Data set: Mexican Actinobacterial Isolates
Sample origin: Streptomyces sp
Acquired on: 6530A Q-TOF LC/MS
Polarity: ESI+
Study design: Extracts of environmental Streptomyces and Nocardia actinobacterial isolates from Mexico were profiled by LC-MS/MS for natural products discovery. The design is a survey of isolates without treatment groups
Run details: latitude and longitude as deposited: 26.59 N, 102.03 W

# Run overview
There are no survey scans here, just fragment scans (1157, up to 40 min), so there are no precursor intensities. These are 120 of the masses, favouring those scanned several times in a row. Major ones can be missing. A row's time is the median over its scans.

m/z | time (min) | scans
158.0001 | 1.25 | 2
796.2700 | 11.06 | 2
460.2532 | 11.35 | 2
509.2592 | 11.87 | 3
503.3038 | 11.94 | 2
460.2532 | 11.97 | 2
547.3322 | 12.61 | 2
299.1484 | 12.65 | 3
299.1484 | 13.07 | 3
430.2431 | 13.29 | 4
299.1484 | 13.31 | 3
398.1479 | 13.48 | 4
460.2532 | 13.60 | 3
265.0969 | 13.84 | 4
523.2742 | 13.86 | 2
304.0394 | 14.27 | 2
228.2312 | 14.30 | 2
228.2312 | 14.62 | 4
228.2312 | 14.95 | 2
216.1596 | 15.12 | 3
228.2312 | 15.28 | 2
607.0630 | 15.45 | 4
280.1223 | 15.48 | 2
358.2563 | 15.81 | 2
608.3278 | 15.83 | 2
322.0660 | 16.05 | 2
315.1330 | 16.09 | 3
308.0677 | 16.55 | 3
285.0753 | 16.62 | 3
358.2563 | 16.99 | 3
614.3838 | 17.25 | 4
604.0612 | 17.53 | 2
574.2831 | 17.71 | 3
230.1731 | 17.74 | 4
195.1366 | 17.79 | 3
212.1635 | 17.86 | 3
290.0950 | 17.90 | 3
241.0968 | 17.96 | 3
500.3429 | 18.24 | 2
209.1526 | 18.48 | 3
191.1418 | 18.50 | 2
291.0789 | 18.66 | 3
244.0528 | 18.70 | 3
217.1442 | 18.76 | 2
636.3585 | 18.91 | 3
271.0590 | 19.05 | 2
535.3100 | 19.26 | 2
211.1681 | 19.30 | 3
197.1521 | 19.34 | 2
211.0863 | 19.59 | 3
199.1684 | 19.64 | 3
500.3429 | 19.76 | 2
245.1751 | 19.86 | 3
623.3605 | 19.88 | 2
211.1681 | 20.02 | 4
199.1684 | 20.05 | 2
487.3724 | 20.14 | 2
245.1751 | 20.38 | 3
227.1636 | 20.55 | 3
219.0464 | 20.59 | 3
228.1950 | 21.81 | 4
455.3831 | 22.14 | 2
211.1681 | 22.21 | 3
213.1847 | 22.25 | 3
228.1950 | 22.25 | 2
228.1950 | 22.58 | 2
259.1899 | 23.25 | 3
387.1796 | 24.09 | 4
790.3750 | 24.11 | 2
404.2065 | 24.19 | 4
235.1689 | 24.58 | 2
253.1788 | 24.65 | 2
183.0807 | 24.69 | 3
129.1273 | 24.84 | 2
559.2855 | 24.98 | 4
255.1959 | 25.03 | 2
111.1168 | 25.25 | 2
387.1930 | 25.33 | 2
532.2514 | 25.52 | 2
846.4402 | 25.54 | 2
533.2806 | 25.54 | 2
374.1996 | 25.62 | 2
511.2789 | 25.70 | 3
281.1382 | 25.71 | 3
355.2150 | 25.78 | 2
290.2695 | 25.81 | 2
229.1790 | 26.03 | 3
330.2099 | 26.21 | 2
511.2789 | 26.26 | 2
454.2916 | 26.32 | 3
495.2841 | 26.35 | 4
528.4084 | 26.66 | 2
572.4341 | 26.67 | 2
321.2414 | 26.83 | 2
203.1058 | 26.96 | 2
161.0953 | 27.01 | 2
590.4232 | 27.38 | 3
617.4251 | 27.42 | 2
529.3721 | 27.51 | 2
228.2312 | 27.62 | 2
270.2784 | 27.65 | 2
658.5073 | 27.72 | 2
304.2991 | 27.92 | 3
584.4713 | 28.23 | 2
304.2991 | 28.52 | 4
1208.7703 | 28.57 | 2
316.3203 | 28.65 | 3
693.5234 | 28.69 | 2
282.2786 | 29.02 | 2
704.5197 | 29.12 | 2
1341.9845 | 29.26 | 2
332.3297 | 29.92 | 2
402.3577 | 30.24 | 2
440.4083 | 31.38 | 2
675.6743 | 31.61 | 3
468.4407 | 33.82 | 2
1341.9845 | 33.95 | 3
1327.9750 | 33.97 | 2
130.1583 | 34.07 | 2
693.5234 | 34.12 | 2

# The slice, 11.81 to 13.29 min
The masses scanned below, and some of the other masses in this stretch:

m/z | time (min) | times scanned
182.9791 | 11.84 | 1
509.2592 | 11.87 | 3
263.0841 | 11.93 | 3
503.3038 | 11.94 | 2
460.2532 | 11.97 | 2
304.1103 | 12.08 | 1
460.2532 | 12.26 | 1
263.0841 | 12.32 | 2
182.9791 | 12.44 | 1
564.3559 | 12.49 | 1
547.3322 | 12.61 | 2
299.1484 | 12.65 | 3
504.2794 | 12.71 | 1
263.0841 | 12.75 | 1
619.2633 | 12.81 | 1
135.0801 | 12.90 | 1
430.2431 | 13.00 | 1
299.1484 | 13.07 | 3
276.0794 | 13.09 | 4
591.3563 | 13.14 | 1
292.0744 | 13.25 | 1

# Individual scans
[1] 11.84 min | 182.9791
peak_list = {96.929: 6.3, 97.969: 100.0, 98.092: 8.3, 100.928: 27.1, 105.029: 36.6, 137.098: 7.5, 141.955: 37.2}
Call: Reads as inorganic or metal-containing ion. This scan alone may not settle the call.

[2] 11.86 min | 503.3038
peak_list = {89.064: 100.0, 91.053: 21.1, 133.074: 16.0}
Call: Composition C22H47O12+; not identified further. This scan alone may not settle the call. Some main peaks are unassigned, so the spectrum may be mixed.

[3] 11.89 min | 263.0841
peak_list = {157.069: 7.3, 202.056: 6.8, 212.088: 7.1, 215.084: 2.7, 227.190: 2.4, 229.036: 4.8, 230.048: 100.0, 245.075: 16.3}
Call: Likely formula C13H14N2O2S ([M+H]+, ion C13H15N2O2S+).
Annotated peaks: 245.075 = C13H13N2OS+ (loss of H2O)
Possible structures for C13H14N2O2S [M+H]+ (probability): 46% COc1cc(-c2ccccn2)nc(CO)c1SC | 54% something else

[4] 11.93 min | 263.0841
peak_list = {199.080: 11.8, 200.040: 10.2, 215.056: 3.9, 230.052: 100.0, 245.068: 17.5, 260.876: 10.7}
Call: Likely formula C13H14N2O2S ([M+H]+, ion C13H15N2O2S+).
Possible structures for C13H14N2O2S [M+H]+ (probability): 46% COc1cc(-c2ccccn2)nc(CO)c1SC | 54% something else

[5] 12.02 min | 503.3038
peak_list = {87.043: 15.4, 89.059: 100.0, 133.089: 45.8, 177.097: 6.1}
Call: [M+H]+ of C22H46O12, probably undecaethylene glycol, OCCOCCOCCOCCOCCOCCOCCOCCOCCOCCOCCO. Likely class: Organooxygen compounds.
Annotated peaks: 87.043 = C4H7O2+ | 89.059 = C4H9O2+ (*CCOCCO)
Possible structures for C22H46O12 [M+H]+ (probability): 86% undecaethylene glycol, OCCOCCOCCOCCOCCOCCOCCOCCOCCOCCOCCO | 14% something else

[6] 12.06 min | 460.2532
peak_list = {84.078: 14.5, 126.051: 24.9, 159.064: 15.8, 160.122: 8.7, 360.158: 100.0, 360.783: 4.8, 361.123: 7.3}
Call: Best ion formula, uncertain: C22H38NO9+. This scan alone may not settle the call.
Annotated peaks: 159.064 = C7H11O4+

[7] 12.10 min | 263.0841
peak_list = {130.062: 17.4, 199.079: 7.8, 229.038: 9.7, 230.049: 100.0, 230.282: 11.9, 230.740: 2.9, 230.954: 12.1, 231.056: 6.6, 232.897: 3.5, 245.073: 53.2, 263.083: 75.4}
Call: Likely formula C13H14N2O2S ([M+H]+, ion C13H15N2O2S+). This scan alone may not settle the call.
Annotated peaks: 231.056 = C12H11N2OS+ (loss of CH4O) | 245.073 = C13H13N2OS+ (loss of H2O) | 263.083 = C13H15N2O2S+ precursor
Possible structures for C13H14N2O2S [M+H]+ (probability): 33% COc1cc(-c2ccccn2)nc(CO)c1SC | 67% something else

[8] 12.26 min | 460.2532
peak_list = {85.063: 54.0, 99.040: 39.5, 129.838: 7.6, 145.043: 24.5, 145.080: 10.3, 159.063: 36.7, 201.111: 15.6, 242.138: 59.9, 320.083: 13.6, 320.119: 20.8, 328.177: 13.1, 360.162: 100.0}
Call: Best ion formula, uncertain: C22H38NO9+. This scan alone may not settle the call.
Annotated peaks: 85.063 = C5H9O+ | 201.111 = C10H17O4+ | 242.138 = C12H20NO4+ | 328.177 = C16H26NO6+ | 360.162 = C16H26NO8+
Possible structures for C22H37NO9 [M+H]+ (probability): 11% COC(=O)CCC(=O)OCCOC(=O)CCC(=O)OCCN1C(C)(C)CC(O)CC1(C)C (in silico) | 89% something else

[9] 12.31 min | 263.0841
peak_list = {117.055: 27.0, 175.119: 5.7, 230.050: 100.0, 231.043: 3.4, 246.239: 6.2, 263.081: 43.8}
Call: Likely formula C13H14N2O2S ([M+H]+, ion C13H15N2O2S+). This scan alone may not settle the call.
Possible structures for C13H14N2O2S [M+H]+ (probability): 33% COc1cc(-c2ccccn2)nc(CO)c1SC | 67% something else

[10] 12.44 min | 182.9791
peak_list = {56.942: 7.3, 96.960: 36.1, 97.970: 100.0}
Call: Reads as inorganic or metal-containing ion.

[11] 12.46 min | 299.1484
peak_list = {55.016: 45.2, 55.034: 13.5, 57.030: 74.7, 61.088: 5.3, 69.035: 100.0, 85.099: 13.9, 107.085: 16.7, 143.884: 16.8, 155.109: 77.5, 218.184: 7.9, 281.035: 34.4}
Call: Composition C15H23O6+; not identified further. This scan alone may not settle the call. Some main peaks are unassigned, so the spectrum may be mixed.

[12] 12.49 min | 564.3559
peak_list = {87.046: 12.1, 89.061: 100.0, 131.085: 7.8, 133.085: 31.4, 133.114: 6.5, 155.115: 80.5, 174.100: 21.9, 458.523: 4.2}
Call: [M+NH4]+ of C24H50O13, probably dodecaethylene glycol, OCCOCCOCCOCCOCCOCCOCCOCCOCCOCCOCCOCCO. Likely class: Organooxygen compounds.
Annotated peaks: 87.046 = C4H7O2+ | 89.061 = C4H9O2+ (*CCOCCO) | 131.085 = C10H11+ | 133.085 = C6H13O3+ (*CCOCCOCCO)
Possible structures for C24H50O13 [M+NH4]+ (probability): 75% dodecaethylene glycol, OCCOCCOCCOCCOCCOCCOCCOCCOCCOCCOCCOCCO | 25% something else

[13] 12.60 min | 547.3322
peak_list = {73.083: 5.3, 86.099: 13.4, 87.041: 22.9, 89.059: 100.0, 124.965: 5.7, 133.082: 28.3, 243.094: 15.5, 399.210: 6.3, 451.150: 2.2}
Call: [M+H]+ of C24H50O13, probably dodecaethylene glycol, OCCOCCOCCOCCOCCOCCOCCOCCOCCOCCOCCOCCO. Likely class: Organooxygen compounds. This scan alone may not settle the call.
Annotated peaks: 89.059 = C4H9O2+ (*CCOCCO)
Possible structures for C24H50O13 [M+H]+ (probability): 82% dodecaethylene glycol, OCCOCCOCCOCCOCCOCCOCCOCCOCCOCCOCCOCCO | 4% OCCOCCOCCOCCOCCOCCCCOCCOCCOCCOCCOCCOO | 14% something else

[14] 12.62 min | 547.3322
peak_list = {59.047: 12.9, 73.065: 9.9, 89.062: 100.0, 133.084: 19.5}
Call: Composition C24H51O13+; not identified further. Some main peaks are unassigned, so the spectrum may be mixed.

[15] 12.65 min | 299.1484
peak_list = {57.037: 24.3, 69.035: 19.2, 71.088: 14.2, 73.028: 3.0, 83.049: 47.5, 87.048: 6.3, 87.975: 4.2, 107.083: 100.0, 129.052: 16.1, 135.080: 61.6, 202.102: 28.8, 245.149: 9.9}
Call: Composition C15H23O6+; not identified further. This scan alone may not settle the call. Some main peaks are unassigned, so the spectrum may be mixed.

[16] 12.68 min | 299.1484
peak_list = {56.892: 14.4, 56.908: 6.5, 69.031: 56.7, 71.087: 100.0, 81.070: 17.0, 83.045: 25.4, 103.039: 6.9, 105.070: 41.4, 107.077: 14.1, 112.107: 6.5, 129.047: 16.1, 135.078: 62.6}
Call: Composition C15H23O6+; not identified further. This scan alone may not settle the call. Some main peaks are unassigned, so the spectrum may be mixed.

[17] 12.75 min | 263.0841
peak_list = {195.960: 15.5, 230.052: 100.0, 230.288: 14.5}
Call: Likely formula C13H14N2O2S ([M+H]+, ion C13H15N2O2S+). This scan alone may not settle the call.
Possible structures for C13H14N2O2S [M+H]+ (probability): 38% COc1cc(-c2ccccn2)nc(CO)c1SC | 62% something else

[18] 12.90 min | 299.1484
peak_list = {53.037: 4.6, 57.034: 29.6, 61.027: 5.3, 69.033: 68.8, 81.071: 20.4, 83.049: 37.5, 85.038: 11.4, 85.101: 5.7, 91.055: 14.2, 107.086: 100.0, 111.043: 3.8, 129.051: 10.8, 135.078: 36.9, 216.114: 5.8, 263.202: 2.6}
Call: Best ion formula, uncertain: C15H23O6+.
Annotated peaks: 53.037 = C4H5+ | 57.034 = C3H5O+ | 61.027 = C2H5O2+ | 69.033 = C4H5O+ | 81.071 = C6H9+ | 83.049 = C5H7O+ | 85.101 = C6H13+ | 91.055 = C7H7+ | 107.086 = C8H11+

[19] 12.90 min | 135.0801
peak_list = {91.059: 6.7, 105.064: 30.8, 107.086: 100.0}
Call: Likely formula C9H10O ([M+H]+, ion C9H11O+). Likely class: Benzene and substituted derivatives.
Annotated peaks: 107.086 = C8H11+ (loss of CO)
Possible structures for C9H10O [M+H]+ (probability): 15% 3,4-Dimethylbenzaldehyde, Cc1ccc(C=O)cc1C | 7% 2,4-Dimethylbenzaldehyde, Cc1ccc(C=O)c(C)c1 | 4% 3,5-Dimethylbenzaldehyde, Cc1cc(C)cc(C=O)c1 | 74% something else

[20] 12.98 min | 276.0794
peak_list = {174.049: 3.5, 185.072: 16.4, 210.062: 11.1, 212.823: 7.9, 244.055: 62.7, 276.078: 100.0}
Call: Tentatively Collismycin A, COc1cc(-c2ccccn2)nc(C=NO)c1SC (C13H13N3O2S, [M+H]+).
Annotated peaks: 244.055 = C12H10N3OS+ (loss of CH4O) | 276.078 = C13H14N3O2S+ precursor
Possible structures for C13H13N3O2S [M+H]+ (probability): 65% Collismycin A, COc1cc(-c2ccccn2)nc(C=NO)c1SC | 35% something else

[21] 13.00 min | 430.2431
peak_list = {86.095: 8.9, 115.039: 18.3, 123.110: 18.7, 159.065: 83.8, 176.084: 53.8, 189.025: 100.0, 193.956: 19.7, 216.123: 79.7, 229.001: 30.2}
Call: [M+H]+ of C21H35NO8, probably COC(=O)CCC(=O)OCCN1C(C)(C)CC(OC(=O)CCC(=O)OC)CC1(C)C. This scan alone may not settle the call.
Annotated peaks: 86.095 = C5H12N+ | 115.039 = C5H7O3+ (*C(=O)CCC(=O)OC) | 159.065 = C7H11O4+ (*CCOC(=O)CCC(=O)OC) | 216.123 = C10H18NO4+
Possible structures for C21H35NO8 [M+H]+ (probability): 73% COC(=O)CCC(=O)OCCN1C(C)(C)CC(OC(=O)CCC(=O)OC)CC1(C)C | 27% something else

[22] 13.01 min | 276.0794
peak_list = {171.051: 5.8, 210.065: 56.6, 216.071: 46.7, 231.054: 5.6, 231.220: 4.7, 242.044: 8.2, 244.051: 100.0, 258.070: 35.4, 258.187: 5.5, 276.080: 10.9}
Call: [M+H]+ of C13H13N3O2S; a weak lead is Collismycin A, COc1cc(-c2ccccn2)nc(C=NO)c1SC or something close to it. Likely class: Pyridines and derivatives.
Annotated peaks: 210.065 = C12H8N3O+ | 244.051 = C12H10N3OS+ (loss of CH4O) | 258.070 = C13H12N3OS+ (loss of H2O) | 276.080 = C13H14N3O2S+ precursor
Possible structures for C13H13N3O2S [M+H]+ (probability): 34% Collismycin A, COc1cc(-c2ccccn2)nc(C=NO)c1SC | 66% something else

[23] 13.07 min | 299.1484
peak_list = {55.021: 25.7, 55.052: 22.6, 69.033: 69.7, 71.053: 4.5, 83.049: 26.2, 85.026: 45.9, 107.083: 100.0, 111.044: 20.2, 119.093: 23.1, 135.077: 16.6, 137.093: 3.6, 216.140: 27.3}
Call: Composition C15H23O6+; not identified further. This scan alone may not settle the call. Some main peaks are unassigned, so the spectrum may be mixed.

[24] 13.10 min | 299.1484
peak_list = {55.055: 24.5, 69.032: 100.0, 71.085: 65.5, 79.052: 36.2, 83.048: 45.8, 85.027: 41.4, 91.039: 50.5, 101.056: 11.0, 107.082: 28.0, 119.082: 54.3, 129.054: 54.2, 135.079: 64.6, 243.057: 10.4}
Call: Likely formula C15H22O6 ([M+H]+, ion C15H23O6+). This scan alone may not settle the call.
Annotated peaks: 55.055 = C4H7+ | 69.032 = C4H5O+ | 71.085 = C5H11+ | 79.052 = C6H7+ | 83.048 = C5H7O+ | 85.027 = C4H5O2+ | 91.039 = C3H7O3+ | 129.054 = C6H9O3+ | 135.079 = C9H11O+

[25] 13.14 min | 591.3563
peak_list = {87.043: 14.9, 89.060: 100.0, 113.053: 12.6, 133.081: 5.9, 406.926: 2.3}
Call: HO-PEG13-OH, OCCOCCOCCOCCOCCOCCOCCOCCOCCOCCOCCOCCOCCO; C26H54O14, [M+H]+. No standard was run. Likely class: Organooxygen compounds.
Annotated peaks: 87.043 = C4H7O2+ | 89.060 = C4H9O2+ (*CCOCCO)
Possible structures for C26H54O14 [M+H]+ (probability): 93% HO-PEG13-OH, OCCOCCOCCOCCOCCOCCOCCOCCOCCOCCOCCOCCOCCO | 7% something else

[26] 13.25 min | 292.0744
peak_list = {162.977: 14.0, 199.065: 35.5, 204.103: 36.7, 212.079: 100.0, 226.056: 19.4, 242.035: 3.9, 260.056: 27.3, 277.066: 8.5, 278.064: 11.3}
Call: Composition C13H14N3O3S+; not identified further. This scan alone may not settle the call. Some main peaks are unassigned, so the spectrum may be mixed.

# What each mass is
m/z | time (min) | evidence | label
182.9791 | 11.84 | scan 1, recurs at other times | probably an inorganic or metal-containing ion (perhaps background, or a peak's tail)
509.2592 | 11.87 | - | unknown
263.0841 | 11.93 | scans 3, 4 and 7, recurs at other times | probably C13H14N2O2S [M+H]+ (perhaps background, or a peak's tail)
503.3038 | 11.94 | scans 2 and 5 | likely undecaethylene glycol, C22H46O12 [M+H]+, usually a lab contaminant
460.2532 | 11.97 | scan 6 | tentatively C22H38NO9+
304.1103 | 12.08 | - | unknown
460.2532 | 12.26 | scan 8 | tentatively C22H38NO9+
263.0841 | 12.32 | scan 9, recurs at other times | probably C13H14N2O2S [M+H]+ (perhaps background, or a peak's tail)
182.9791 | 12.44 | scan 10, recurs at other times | probably an inorganic or metal-containing ion (perhaps background, or a peak's tail)
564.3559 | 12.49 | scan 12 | likely dodecaethylene glycol, C24H50O13 [M+NH4]+, usually a lab contaminant
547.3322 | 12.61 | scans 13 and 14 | likely dodecaethylene glycol, C24H50O13 [M+H]+, usually a lab contaminant
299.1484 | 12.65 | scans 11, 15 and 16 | probably C15H23O6+ (the spectrum may be mixed)
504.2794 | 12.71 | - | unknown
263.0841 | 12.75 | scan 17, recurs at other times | probably C13H14N2O2S [M+H]+ (perhaps background, or a peak's tail)
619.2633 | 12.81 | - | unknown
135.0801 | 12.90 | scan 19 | probably C9H10O [M+H]+
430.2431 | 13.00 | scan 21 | likely COC(=O)CCC(=O)OCCN1C(C)(C)CC(OC(=O)CCC(=O)OC)CC1(C)C, C21H35NO8 [M+H]+, usually a lab contaminant
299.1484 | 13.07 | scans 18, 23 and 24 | probably C15H22O6 [M+H]+
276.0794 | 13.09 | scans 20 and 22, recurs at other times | tentatively Collismycin A, C13H13N3O2S [M+H]+ (perhaps background, or a peak's tail)
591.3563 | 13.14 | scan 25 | HO-PEG13-OH, C26H54O14 [M+H]+, usually a lab contaminant
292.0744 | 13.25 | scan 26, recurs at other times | probably C13H14N3O3S+ (the spectrum may be mixed) (perhaps background, or a peak's tail)